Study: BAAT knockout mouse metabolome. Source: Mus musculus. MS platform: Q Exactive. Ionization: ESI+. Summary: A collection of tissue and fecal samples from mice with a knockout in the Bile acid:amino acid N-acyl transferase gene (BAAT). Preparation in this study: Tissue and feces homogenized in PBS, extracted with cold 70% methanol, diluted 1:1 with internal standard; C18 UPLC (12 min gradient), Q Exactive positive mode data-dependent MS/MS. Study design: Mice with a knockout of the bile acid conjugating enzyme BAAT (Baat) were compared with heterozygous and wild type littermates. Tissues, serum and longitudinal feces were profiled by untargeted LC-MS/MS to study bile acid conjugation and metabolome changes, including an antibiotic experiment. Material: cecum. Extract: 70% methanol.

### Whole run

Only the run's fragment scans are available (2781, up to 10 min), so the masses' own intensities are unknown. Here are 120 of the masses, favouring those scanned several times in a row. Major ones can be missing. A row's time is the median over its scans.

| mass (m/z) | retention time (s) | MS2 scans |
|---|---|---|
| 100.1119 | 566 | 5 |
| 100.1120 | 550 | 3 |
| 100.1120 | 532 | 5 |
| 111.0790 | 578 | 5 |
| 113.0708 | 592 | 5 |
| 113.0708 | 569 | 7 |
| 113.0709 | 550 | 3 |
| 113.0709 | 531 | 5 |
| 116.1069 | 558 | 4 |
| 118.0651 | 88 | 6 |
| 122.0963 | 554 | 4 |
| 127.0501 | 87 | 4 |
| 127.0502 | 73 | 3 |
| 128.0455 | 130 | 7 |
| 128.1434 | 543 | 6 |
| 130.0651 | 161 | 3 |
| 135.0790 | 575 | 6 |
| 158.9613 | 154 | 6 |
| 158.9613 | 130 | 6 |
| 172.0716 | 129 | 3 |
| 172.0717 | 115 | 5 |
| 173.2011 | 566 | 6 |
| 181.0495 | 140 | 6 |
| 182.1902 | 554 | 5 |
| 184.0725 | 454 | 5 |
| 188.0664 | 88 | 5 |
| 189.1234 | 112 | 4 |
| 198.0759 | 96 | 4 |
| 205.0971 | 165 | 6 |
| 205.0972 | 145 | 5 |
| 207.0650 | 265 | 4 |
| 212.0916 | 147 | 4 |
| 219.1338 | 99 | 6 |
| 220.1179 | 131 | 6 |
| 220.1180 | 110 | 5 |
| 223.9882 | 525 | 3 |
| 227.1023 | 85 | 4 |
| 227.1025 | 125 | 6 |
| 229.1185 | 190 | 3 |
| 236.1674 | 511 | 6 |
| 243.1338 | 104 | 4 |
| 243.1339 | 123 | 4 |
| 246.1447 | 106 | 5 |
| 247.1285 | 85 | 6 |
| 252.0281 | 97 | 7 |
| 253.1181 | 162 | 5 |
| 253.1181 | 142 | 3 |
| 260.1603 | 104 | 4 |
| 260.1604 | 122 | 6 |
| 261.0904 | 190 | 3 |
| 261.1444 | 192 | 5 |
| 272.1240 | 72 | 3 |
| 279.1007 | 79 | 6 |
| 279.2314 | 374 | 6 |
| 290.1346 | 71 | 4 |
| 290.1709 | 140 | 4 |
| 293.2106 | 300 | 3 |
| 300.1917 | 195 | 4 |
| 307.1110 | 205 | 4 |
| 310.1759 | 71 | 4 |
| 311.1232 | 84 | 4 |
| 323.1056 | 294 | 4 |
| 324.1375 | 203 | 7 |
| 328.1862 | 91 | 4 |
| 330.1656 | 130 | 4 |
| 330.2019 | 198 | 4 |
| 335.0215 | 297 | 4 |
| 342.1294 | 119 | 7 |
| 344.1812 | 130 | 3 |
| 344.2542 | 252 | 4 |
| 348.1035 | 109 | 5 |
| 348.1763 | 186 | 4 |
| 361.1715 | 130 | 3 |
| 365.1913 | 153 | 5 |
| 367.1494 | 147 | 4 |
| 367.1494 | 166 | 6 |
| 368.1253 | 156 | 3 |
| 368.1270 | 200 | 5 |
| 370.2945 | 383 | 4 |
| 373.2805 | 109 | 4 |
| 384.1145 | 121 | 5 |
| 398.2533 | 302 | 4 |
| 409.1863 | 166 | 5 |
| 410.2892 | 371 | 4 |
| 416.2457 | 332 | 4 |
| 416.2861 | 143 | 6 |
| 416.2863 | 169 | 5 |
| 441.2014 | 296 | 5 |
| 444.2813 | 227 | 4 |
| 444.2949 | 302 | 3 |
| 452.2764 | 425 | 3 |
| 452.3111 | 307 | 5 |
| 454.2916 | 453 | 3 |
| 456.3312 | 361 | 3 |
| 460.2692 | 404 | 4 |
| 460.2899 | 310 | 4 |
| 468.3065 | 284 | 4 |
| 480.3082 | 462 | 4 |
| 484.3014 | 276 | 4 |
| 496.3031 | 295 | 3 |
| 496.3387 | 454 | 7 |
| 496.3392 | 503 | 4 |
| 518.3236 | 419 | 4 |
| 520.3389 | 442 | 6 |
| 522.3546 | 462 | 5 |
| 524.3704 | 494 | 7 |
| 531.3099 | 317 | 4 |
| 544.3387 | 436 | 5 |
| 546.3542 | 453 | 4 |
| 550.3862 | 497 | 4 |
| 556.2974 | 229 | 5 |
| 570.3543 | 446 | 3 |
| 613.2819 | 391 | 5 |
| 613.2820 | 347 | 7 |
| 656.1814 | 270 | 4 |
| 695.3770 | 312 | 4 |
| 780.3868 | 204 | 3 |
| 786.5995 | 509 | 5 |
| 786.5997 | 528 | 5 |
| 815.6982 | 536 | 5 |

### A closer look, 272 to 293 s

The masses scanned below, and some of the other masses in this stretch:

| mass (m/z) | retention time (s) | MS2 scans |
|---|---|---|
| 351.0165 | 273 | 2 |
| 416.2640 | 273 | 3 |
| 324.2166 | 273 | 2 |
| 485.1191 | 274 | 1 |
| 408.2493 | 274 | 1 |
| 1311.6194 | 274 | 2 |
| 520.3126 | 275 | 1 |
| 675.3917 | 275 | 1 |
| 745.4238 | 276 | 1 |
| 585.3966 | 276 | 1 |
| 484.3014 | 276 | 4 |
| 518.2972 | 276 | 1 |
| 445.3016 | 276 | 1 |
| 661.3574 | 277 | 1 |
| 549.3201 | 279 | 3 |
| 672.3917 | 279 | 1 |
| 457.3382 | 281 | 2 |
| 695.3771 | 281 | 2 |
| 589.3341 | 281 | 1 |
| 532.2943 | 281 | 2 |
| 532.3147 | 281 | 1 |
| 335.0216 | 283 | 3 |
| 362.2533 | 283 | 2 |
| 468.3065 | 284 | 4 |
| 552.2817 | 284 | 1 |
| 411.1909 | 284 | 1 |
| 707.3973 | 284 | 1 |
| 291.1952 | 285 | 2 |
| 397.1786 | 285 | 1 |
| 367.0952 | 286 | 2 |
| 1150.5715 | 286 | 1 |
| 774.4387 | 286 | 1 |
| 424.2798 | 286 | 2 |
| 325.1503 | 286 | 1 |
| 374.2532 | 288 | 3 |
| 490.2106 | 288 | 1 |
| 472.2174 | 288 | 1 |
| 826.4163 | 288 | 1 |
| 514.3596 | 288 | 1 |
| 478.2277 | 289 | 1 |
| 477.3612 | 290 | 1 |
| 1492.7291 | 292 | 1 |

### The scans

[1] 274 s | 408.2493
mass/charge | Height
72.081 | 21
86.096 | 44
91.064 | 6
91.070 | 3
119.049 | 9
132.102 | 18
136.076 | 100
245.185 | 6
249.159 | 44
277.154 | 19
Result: Tentatively Tyr-Leu-Ile, CCC(C)C(NC(=O)C(CC(C)C)NC(=O)C(N)Cc1ccc(O)cc1)C(=O)O or a related isomer (C21H33N3O5, [M+H]+). Estimated probability 0.52.
Peak assignments:
72.081 = C4H10N+
86.096 = C5H12N+
119.049 = C8H7O+
132.102 = C6H14NO2+
136.076 = C8H10NO+
245.185 = C12H25N2O3+
249.159 = C14H21N2O2+
277.154 = C15H21N2O3+
Possible structures for C21H33N3O5 [M+H]+ (probability):
Tyr-Leu-Leu, CC(C)CC(NC(=O)C(CC(C)C)NC(=O)C(N)Cc1ccc(O)cc1)C(=O)O: 4%
Tyr-Leu-Ile, CCC(C)C(NC(=O)C(CC(C)C)NC(=O)C(N)Cc1ccc(O)cc1)C(=O)O: 4%
Neurotensin 11-13, CCC(C)C(NC(=O)C(N)Cc1ccc(O)cc1)C(=O)NC(CC(C)C)C(=O)O: 3%
Leu-Tyr-Ile, CCC(C)C(NC(=O)C(Cc1ccc(O)cc1)NC(=O)C(N)CC(C)C)C(=O)O: 3%
none of these: 86%

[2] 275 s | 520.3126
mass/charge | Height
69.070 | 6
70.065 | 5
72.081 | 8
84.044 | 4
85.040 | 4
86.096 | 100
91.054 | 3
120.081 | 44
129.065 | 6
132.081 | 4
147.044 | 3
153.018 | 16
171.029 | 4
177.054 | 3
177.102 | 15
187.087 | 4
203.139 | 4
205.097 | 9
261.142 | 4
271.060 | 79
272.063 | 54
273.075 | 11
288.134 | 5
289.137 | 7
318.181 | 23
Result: C26H42N5O6+; most likely C26H41N5O6 as [M+H]+. No structure assigned. Estimated probability 0.98.
Peak assignments:
69.070 = C5H9+
70.065 = C4H8N+
72.081 = C4H10N+
85.040 = C3H5N2O+
86.096 = C5H12N+
120.081 = C8H10N+
129.065 = C5H9N2O2+
132.081 = C9H10N+
153.018 = C7H5O4+
171.029 = C7H7O5+
177.102 = C10H13N2O+
205.097 = C11H13N2O2+
271.060 = C15H11O5+
272.063 = C8H10N5O6+
273.075 = C15H13O5+
288.134 = C15H18N3O3+
318.181 = C17H24N3O3+

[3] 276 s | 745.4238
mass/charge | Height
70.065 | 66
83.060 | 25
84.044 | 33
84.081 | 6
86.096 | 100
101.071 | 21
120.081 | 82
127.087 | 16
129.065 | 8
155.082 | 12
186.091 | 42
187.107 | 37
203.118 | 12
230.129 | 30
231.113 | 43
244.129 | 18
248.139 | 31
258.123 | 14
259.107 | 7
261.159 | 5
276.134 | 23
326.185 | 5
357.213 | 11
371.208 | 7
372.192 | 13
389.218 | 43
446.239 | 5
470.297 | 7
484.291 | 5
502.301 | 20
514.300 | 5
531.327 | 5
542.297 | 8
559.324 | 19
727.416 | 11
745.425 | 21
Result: C36H57N8O9+; most likely C36H56N8O9 as [M+H]+. No structure assigned. Estimated probability 0.99. Class: Polypeptides.
Peak assignments:
70.065 = C4H8N+
83.060 = C4H7N2+
84.044 = C4H6NO+
84.081 = C5H10N+
86.096 = C5H12N+
101.071 = C4H9N2O+
120.081 = C8H10N+
127.087 = C6H11N2O+
129.065 = C5H9N2O2+
155.082 = C7H11N2O2+
186.091 = C12H12NO+
187.107 = C8H15N2O3+
203.118 = C12H15N2O+
230.129 = C13H16N3O+
231.113 = C13H15N2O2+
244.129 = C10H18N3O4+
248.139 = C13H18N3O2+
258.123 = C14H16N3O2+
259.107 = C14H15N2O3+
261.159 = C15H21N2O2+
276.134 = C14H18N3O3+
326.185 = C19H24N3O2+
371.208 = C20H27N4O3+
470.297 = C22H40N5O6+
542.297 = C28H40N5O6+
727.416 = C36H55N8O8+
745.425 = precursor

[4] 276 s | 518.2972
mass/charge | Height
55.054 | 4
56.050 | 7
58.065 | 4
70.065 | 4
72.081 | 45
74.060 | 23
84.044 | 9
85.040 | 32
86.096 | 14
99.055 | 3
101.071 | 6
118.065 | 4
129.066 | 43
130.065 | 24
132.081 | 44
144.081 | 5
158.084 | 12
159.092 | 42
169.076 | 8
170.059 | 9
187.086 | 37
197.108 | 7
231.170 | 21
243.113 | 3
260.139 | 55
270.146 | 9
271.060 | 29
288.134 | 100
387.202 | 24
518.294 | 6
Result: C26H40N5O6+; most likely C26H39N5O6 as [M+H]+. No structure assigned. Estimated probability 0.99. Class: Polypeptides.
Peak assignments:
55.054 = C4H7+
56.050 = C3H6N+
58.065 = C3H8N+
70.065 = C4H8N+
72.081 = C4H10N+
74.060 = C3H8NO+
84.044 = C4H6NO+
85.040 = C3H5N2O+
86.096 = C5H12N+
101.071 = C4H9N2O+
129.066 = C5H9N2O2+
130.065 = C9H8N+
132.081 = C9H10N+
144.081 = C10H10N+
158.084 = C10H10N2+•
159.092 = C10H11N2+
169.076 = C11H9N2+
170.059 = C11H8NO+
187.086 = C11H11N2O+
197.108 = C13H13N2+
231.170 = C11H23N2O3+
260.139 = C14H18N3O2+
271.060 = C15H11O5+
288.134 = C15H18N3O3+
387.202 = C20H27N4O4+
518.294 = precursor
Possible structures for C26H39N5O6 [M+H]+ (probability):
CC(C)CC(NC(=O)C(NC(=O)C(Cc1c[nH]c2ccccc12)NC(=O)C(N)C(C)O)C(C)C)C(=O)O (in silico): 11%
CCC(C)C(NC(=O)C(NC(=O)C(Cc1c[nH]c2ccccc12)NC(=O)C(N)C(C)O)C(C)C)C(=O)O (in silico): 6%
none of these: 83%

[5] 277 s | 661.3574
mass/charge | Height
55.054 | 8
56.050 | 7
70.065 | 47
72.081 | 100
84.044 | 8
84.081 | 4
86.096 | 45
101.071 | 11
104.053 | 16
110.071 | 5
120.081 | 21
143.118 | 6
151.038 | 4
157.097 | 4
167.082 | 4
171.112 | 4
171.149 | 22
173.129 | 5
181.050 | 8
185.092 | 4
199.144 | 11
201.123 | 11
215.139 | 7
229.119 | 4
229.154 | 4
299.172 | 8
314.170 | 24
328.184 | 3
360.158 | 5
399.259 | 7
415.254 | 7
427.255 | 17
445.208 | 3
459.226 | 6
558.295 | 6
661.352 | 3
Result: By mass alone: 171.149 C9H19N2O+, 143.118 C7H15N2O+, 120.081 C8H10N+, 101.071 C4H9N2O+, 86.096 C5H12N+, 84.044 C4H6NO+, 72.081 C4H10N+, 70.065 C4H8N+, 56.050 C3H6N+, 55.054 C4H7+. Commonly read as 120.081 (phenylalanine immonium), 86.096 (leucine or isoleucine immonium), 70.065 (proline immonium), though other structures fit. No confident formula. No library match.

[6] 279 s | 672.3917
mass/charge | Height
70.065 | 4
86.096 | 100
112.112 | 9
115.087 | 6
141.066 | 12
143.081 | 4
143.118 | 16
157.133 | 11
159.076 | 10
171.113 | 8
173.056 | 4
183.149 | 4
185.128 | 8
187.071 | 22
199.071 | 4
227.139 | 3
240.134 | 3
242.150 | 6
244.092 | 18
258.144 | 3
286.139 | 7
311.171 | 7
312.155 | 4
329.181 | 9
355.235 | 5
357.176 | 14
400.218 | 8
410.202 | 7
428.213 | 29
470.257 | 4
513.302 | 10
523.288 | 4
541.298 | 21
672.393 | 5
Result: C30H54N7O10+; most likely C30H53N7O10 as [M+H]+. No structure assigned. Estimated probability 0.98.
Peak assignments:
70.065 = C4H8N+
86.096 = C5H12N+
112.112 = C7H14N+
115.087 = C5H11N2O+
141.066 = C6H9N2O2+
143.118 = C7H15N2O+
157.133 = C8H17N2O+
159.076 = C6H11N2O3+
171.113 = C8H15N2O2+
173.056 = C6H9N2O4+
183.149 = C10H19N2O+
185.128 = C9H17N2O2+
187.071 = C7H11N2O4+
199.071 = C8H11N2O4+
242.150 = C11H20N3O3+
244.092 = C9H14N3O5+
286.139 = C12H20N3O5+
312.155 = C14H22N3O5+
355.235 = C17H31N4O4+
428.213 = C18H30N5O7+
513.302 = C23H41N6O7+
541.298 = C24H41N6O8+
672.393 = precursor

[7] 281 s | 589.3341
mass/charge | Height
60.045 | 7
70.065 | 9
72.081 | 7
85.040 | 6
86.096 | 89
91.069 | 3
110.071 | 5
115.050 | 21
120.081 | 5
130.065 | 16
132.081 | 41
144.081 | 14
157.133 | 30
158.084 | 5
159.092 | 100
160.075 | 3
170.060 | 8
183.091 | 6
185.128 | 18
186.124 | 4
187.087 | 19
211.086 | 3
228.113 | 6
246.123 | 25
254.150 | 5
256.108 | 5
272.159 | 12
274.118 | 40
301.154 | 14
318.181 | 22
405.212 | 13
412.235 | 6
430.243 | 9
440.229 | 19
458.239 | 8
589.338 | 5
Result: C29H45N6O7+; most likely C29H44N6O7 as [M+H]+. No structure assigned. Estimated probability 0.98.
Peak assignments:
60.045 = C2H6NO+
70.065 = C4H8N+
72.081 = C4H10N+
85.040 = C3H5N2O+
86.096 = C5H12N+
110.071 = C5H8N3+
115.050 = C4H7N2O2+
120.081 = C8H10N+
130.065 = C9H8N+
132.081 = C9H10N+
144.081 = C10H10N+
157.133 = C8H17N2O+
159.092 = C10H11N2+
170.060 = C11H8NO+
183.091 = C12H11N2+
185.128 = C9H17N2O2+
187.087 = C11H11N2O+
228.113 = C13H14N3O+
246.123 = C13H16N3O2+
254.150 = C12H20N3O3+
256.108 = C14H14N3O2+
272.159 = C12H22N3O4+
274.118 = C14H16N3O3+
301.154 = C17H21N2O3+
318.181 = C17H24N3O3+
405.212 = C20H29N4O5+
412.235 = C22H30N5O3+
440.229 = C23H30N5O4+
458.239 = C23H32N5O5+
589.338 = precursor

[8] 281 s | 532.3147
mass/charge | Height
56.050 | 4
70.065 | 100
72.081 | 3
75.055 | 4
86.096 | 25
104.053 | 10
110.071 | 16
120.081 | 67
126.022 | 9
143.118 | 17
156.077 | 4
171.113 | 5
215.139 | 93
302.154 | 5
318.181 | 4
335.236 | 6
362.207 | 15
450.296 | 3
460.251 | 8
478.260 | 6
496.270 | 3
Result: C27H42N5O6+; most likely C27H41N5O6 as [M+H]+. No structure assigned. Estimated probability 0.95. Class: Polypeptides.
Peak assignments:
56.050 = C3H6N+
70.065 = C4H8N+
86.096 = C5H12N+
110.071 = C5H8N3+
120.081 = C8H10N+
143.118 = C7H15N2O+
171.113 = C8H15N2O2+
215.139 = C10H19N2O3+
362.207 = C19H28N3O4+
Possible structures for C27H41N5O6 [M+H]+ (probability):
CCC(C)C(NC(=O)CN)C(=O)NC(Cc1ccccc1)C(=O)N1CCCC1C(=O)NC(C(=O)O)C(C)C (in silico): 18%
none of these: 82%

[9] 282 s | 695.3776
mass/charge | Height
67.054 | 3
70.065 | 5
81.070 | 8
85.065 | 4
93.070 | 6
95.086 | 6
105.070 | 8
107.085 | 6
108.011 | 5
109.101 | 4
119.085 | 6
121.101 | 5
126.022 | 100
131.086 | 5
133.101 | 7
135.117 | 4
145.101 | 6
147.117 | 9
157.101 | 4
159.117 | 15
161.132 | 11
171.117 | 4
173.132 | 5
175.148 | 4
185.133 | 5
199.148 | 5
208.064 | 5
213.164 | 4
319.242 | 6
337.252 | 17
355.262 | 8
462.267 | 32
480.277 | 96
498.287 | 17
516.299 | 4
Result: C32H59N2O12S+; most likely C32H55NO12S as [M+NH4]+. No structure assigned. Estimated probability 0.90. Class: Steroids and steroid derivatives.
Peak assignments:
70.065 = C4H8N+
81.070 = C6H9+
85.065 = C5H9O+
93.070 = C7H9+
95.086 = C7H11+
105.070 = C8H9+
107.085 = C8H11+
108.011 = C2H6NO2S+
109.101 = C8H13+
119.085 = C9H11+
121.101 = C9H13+
126.022 = C2H8NO3S+
131.086 = C10H11+
133.101 = C10H13+
145.101 = C11H13+
147.117 = C11H15+
157.101 = C12H13+
159.117 = C12H15+
161.132 = C12H17+
171.117 = C13H15+
173.132 = C13H17+
185.133 = C14H17+
199.148 = C15H19+
208.064 = C7H14NO4S+
355.262 = C24H35O2+
498.287 = C26H44NO6S+

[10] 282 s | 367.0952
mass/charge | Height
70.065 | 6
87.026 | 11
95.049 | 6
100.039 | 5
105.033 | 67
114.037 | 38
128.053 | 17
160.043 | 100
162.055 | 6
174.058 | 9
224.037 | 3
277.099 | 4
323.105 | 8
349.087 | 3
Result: C16H19N2O6S+; most likely C16H18N2O6S as [M+H]+. No structure assigned. Estimated probability 0.99.
Peak assignments:
70.065 = C4H8N+
87.026 = C4H7S+
95.049 = C6H7O+
100.039 = C4H6NO2+
105.033 = C7H5O+
114.037 = C5H8NS+
128.053 = C6H10NS+
160.043 = C6H10NO2S+
162.055 = C9H8NO2+
174.058 = C7H12NO2S+
323.105 = C15H19N2O4S+
Possible structures for C16H18N2O6S [M+H]+ (probability):
CC1(C)SC(C(NC(=O)C(=O)c2ccccc2)C(=O)O)NC1C(=O)O (in silico): 15%
CC1(C)SC(C(=O)C(NC(=O)c2ccccc2)C(=O)O)NC1C(=O)O (in silico): 5%
none of these: 80%

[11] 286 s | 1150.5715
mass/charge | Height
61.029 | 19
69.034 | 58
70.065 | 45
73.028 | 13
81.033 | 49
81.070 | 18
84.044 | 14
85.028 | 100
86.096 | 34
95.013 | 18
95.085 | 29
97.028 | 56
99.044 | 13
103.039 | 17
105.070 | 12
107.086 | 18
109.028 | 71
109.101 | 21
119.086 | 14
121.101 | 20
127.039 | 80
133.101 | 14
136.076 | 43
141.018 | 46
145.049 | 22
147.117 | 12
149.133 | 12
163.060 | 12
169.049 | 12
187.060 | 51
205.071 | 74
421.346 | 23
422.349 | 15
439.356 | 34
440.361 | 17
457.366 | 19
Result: By mass alone: 163.060 C6H11O5+, 149.133 C11H17+, 147.117 C11H15+, 145.049 C6H9O4+, 141.018 C6H5O4+, 136.076 C8H10NO+, 133.101 C10H13+, 127.039 C6H7O3+, 121.101 C9H13+, 119.086 C9H11+, 109.101 C8H13+, 109.028 C6H5O2+, 107.086 C8H11+, 105.070 C8H9+, 103.039 C4H7O3+, 99.044 C5H7O2+, 97.028 C5H5O2+, 95.085 C7H11+, 95.013 C5H3O2+, 86.096 C5H12N+, 85.028 C4H5O2+, 84.044 C4H6NO+, 81.070 C6H9+, 81.033 C5H5O+, 73.028 C3H5O2+, 70.065 C4H8N+, 69.034 C4H5O+, 61.029 C2H5O2+. Commonly read as 136.076 (tyrosine immonium), 86.096 (leucine or isoleucine immonium), 70.065 (proline immonium), though other structures fit. No confident formula. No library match.

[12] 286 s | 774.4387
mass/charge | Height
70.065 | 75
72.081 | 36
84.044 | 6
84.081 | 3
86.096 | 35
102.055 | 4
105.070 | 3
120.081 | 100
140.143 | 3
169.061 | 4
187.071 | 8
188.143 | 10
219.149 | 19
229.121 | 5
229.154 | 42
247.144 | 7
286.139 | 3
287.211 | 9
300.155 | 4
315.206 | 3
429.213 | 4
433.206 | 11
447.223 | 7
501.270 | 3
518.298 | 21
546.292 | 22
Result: C38H60N7O10+; most likely C38H59N7O10 as [M+H]+. No structure assigned. Estimated probability 0.88.
Peak assignments:
70.065 = C4H8N+
72.081 = C4H10N+
84.044 = C4H6NO+
86.096 = C5H12N+
102.055 = C4H8NO2+
120.081 = C8H10N+
187.071 = C7H11N2O4+
188.143 = C13H18N+
219.149 = C13H19N2O+
229.154 = C11H21N2O3+
247.144 = C14H19N2O2+
287.211 = C18H27N2O+
546.292 = C27H40N5O7+

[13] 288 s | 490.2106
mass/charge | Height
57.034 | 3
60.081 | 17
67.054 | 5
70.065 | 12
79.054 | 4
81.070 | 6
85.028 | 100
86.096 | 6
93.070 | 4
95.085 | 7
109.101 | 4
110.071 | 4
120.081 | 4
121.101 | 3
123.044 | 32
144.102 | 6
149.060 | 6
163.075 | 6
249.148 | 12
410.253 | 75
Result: C22H36NO9S+; most likely C22H35NO9S as [M+H]+. No structure assigned. Estimated probability 0.86.
Peak assignments:
60.081 = C3H10N+
67.054 = C5H7+
70.065 = C4H8N+
81.070 = C6H9+
85.028 = C4H5O2+
86.096 = C5H12N+
95.085 = C7H11+
123.044 = C7H7O2+
144.102 = C7H14NO2+
149.060 = C9H9O2+
163.075 = C10H11O2+
249.148 = C15H21O3+
410.253 = C22H36NO6+
Possible structures for C22H35NO9S [M+H]+ (probability):
C[N+](C)(C)CC(CC(=O)[O-])OC(=O)CCCCCCCCc1ccc(O)c(OS(=O)(=O)O)c1 (in silico): 8%
C[N+](C)(C)CC(CC(=O)[O-])OC(=O)CCCCCCCCc1cc(O)cc(OS(=O)(=O)O)c1 (in silico): 6%
C[N+](C)(C)CC(CC(=O)[O-])OC(=O)CCCCCCCCc1ccc(OS(=O)(=O)O)c(O)c1 (in silico): 3%
none of these: 83%

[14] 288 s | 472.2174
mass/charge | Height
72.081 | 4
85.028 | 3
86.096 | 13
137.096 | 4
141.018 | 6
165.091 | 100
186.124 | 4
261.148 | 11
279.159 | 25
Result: Likely alpha-CEHC glucuronide, Cc1c(C)c2c(c(C)c1OC1OC(C(=O)O)C(O)C(O)C1O)CCC(C)(CCC(=O)O)O2 or a close isomer (C22H30O10, [M+NH4]+). Estimated probability 0.75. Class: Organooxygen compounds.
Peak assignments:
141.018 = C6H5O4+
165.091 = C10H13O2+
261.148 = C16H21O3+
279.159 = C16H23O4+
Possible structures for C22H30O10 [M+NH4]+ (probability):
alpha-CEHC glucuronide, Cc1c(C)c2c(c(C)c1OC1OC(C(=O)O)C(O)C(O)C1O)CCC(C)(CCC(=O)O)O2: 29%
none of these: 71%

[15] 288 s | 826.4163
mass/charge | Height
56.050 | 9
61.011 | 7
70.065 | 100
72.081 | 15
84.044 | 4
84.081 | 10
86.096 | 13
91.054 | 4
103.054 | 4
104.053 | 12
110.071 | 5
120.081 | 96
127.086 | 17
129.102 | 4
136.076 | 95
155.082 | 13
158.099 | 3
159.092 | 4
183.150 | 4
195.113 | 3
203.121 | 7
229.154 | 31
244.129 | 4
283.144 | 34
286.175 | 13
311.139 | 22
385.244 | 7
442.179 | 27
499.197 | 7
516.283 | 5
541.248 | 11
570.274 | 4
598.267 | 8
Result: By mass alone: 155.082 C7H11N2O2+, 136.076 C8H10NO+, 127.086 C6H11N2O+, 120.081 C8H10N+, 110.071 C5H8N3+, 86.096 C5H12N+, 84.081 C5H10N+, 72.081 C4H10N+, 70.065 C4H8N+, 56.050 C3H6N+. Commonly read as 136.076 (tyrosine immonium), 120.081 (phenylalanine immonium), 70.065 (proline immonium), though other structures fit. No confident formula. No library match.

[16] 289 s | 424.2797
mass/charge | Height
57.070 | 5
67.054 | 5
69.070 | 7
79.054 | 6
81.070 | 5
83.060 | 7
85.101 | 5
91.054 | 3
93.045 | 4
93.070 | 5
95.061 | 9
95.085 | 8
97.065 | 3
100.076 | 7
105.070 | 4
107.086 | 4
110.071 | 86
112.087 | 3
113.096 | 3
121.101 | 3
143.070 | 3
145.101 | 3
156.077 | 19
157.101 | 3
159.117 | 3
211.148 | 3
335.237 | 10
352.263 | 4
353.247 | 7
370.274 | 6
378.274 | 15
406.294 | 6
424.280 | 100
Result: C22H38N3O5+; most likely C22H37N3O5 as [M+H]+. No structure assigned. Estimated probability 0.88. Class: Carboxylic acids and derivatives.
Peak assignments:
57.070 = C4H9+
67.054 = C5H7+
69.070 = C5H9+
79.054 = C6H7+
81.070 = C6H9+
83.060 = C4H7N2+
85.101 = C6H13+
93.045 = C5H5N2+
93.070 = C7H9+
95.061 = C5H7N2+
95.085 = C7H11+
100.076 = C5H10NO+
105.070 = C8H9+
107.086 = C8H11+
110.071 = C5H8N3+
145.101 = C11H13+
156.077 = C6H10N3O2+
378.274 = C21H36N3O3+
424.280 = precursor
Possible structures for C22H37N3O5 [M+H]+ (probability):
O=C(O)CCCCCCCCCCCCCCC(=O)NC(Cc1cnc[nH]1)C(=O)O (in silico): 18%
none of these: 82%

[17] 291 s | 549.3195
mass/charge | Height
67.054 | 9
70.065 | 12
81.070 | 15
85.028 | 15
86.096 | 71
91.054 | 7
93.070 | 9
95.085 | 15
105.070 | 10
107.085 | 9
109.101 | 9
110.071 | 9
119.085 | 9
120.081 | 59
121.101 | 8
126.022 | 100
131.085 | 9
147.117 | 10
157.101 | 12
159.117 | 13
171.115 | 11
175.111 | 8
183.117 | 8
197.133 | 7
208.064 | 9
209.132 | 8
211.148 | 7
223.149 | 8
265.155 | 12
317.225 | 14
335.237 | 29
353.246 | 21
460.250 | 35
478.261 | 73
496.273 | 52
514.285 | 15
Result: C26H49N2O8S+; most likely C26H45NO8S as [M+NH4]+. No structure assigned. Estimated probability 0.82. Class: Steroids and steroid derivatives.
Peak assignments:
67.054 = C5H7+
70.065 = C4H8N+
81.070 = C6H9+
85.028 = C4H5O2+
86.096 = C5H12N+
91.054 = C7H7+
93.070 = C7H9+
95.085 = C7H11+
105.070 = C8H9+
107.085 = C8H11+
109.101 = C8H13+
119.085 = C9H11+
120.081 = C8H10N+
121.101 = C9H13+
126.022 = C2H8NO3S+
131.085 = C10H11+
147.117 = C11H15+
157.101 = C12H13+
159.117 = C12H15+
175.111 = C12H15O+
183.117 = C14H15+
197.133 = C15H17+
208.064 = C7H14NO4S+
211.148 = C16H19+
223.149 = C17H19+
265.155 = C14H21N2O3+
317.225 = C16H33N2O2S+
460.250 = C26H38NO4S+
478.261 = C26H40NO5S+
496.273 = C26H42NO6S+
Possible structures for C26H45NO8S [M+NH4]+ (probability):
CC(CCC(=O)NCCS(=O)(=O)O)C1CCC2(O)C3C(O)CC4CC(O)CC(O)C4(C)C3CCC12C: 7%
CC(CCC(=O)NCCS(=O)(=O)O)C1CCC2C3C(O)CC4C(O)C(O)CCC4(C)C3CC(O)C12C: 4%
none of these: 89%

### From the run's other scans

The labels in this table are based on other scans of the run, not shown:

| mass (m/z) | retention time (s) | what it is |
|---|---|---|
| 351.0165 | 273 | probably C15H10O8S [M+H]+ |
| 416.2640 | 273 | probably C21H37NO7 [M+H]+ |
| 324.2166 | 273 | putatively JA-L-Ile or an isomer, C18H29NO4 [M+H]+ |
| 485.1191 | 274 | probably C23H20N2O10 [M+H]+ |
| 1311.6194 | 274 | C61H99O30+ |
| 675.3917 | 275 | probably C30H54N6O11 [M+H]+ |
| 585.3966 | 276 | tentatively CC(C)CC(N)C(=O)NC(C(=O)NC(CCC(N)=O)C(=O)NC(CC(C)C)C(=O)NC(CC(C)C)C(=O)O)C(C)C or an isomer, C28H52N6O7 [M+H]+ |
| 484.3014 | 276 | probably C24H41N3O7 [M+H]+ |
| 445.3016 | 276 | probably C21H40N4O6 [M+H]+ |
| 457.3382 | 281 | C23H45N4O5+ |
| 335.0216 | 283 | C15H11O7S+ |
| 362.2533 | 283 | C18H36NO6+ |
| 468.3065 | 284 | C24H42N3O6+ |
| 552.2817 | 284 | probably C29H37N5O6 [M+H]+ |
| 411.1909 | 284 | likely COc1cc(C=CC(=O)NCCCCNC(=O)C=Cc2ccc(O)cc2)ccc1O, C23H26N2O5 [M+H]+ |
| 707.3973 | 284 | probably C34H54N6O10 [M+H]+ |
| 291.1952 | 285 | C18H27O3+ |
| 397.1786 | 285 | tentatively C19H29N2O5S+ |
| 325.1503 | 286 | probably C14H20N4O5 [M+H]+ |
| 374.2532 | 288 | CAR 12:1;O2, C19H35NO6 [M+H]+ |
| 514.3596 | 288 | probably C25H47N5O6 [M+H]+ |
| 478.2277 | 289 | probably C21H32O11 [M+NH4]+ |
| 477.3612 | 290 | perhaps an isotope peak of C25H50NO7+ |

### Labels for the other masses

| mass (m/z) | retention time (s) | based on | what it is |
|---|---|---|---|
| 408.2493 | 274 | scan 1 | tentatively Tyr-Leu-Ile or an isomer, C21H33N3O5 [M+H]+ |
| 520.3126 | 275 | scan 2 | probably C26H41N5O6 [M+H]+ |
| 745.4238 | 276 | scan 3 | probably C36H56N8O9 [M+H]+ |
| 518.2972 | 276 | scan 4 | probably C26H39N5O6 [M+H]+ |
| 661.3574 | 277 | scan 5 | not assigned |
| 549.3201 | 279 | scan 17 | probably C26H45NO8S [M+NH4]+ |
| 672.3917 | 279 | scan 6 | probably C30H53N7O10 [M+H]+ |
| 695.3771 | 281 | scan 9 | probably C32H55NO12S [M+NH4]+ |
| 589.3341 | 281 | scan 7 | probably C29H44N6O7 [M+H]+ |
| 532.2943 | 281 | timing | probably [M+H]+ of the molecule that gives 549.3201 (C26H45NO8S) |
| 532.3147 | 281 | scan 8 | probably C27H41N5O6 [M+H]+ |
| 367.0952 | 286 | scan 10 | probably C16H18N2O6S [M+H]+ |
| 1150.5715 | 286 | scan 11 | not assigned |
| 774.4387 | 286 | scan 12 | probably C38H59N7O10 [M+H]+ |
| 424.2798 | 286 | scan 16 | probably C22H37N3O5 [M+H]+ |
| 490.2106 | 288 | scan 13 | probably C22H35NO9S [M+H]+ |
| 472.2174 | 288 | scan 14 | likely alpha-CEHC glucuronide or an isomer, C22H30O10 [M+NH4]+ |
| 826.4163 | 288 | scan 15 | not assigned |
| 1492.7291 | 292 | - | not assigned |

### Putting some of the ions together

- At 279 s, 2 masses probably come from one molecule, C26H45NO8S: 549.3201 [M+NH4]+ and 532.2943 [M+H]+.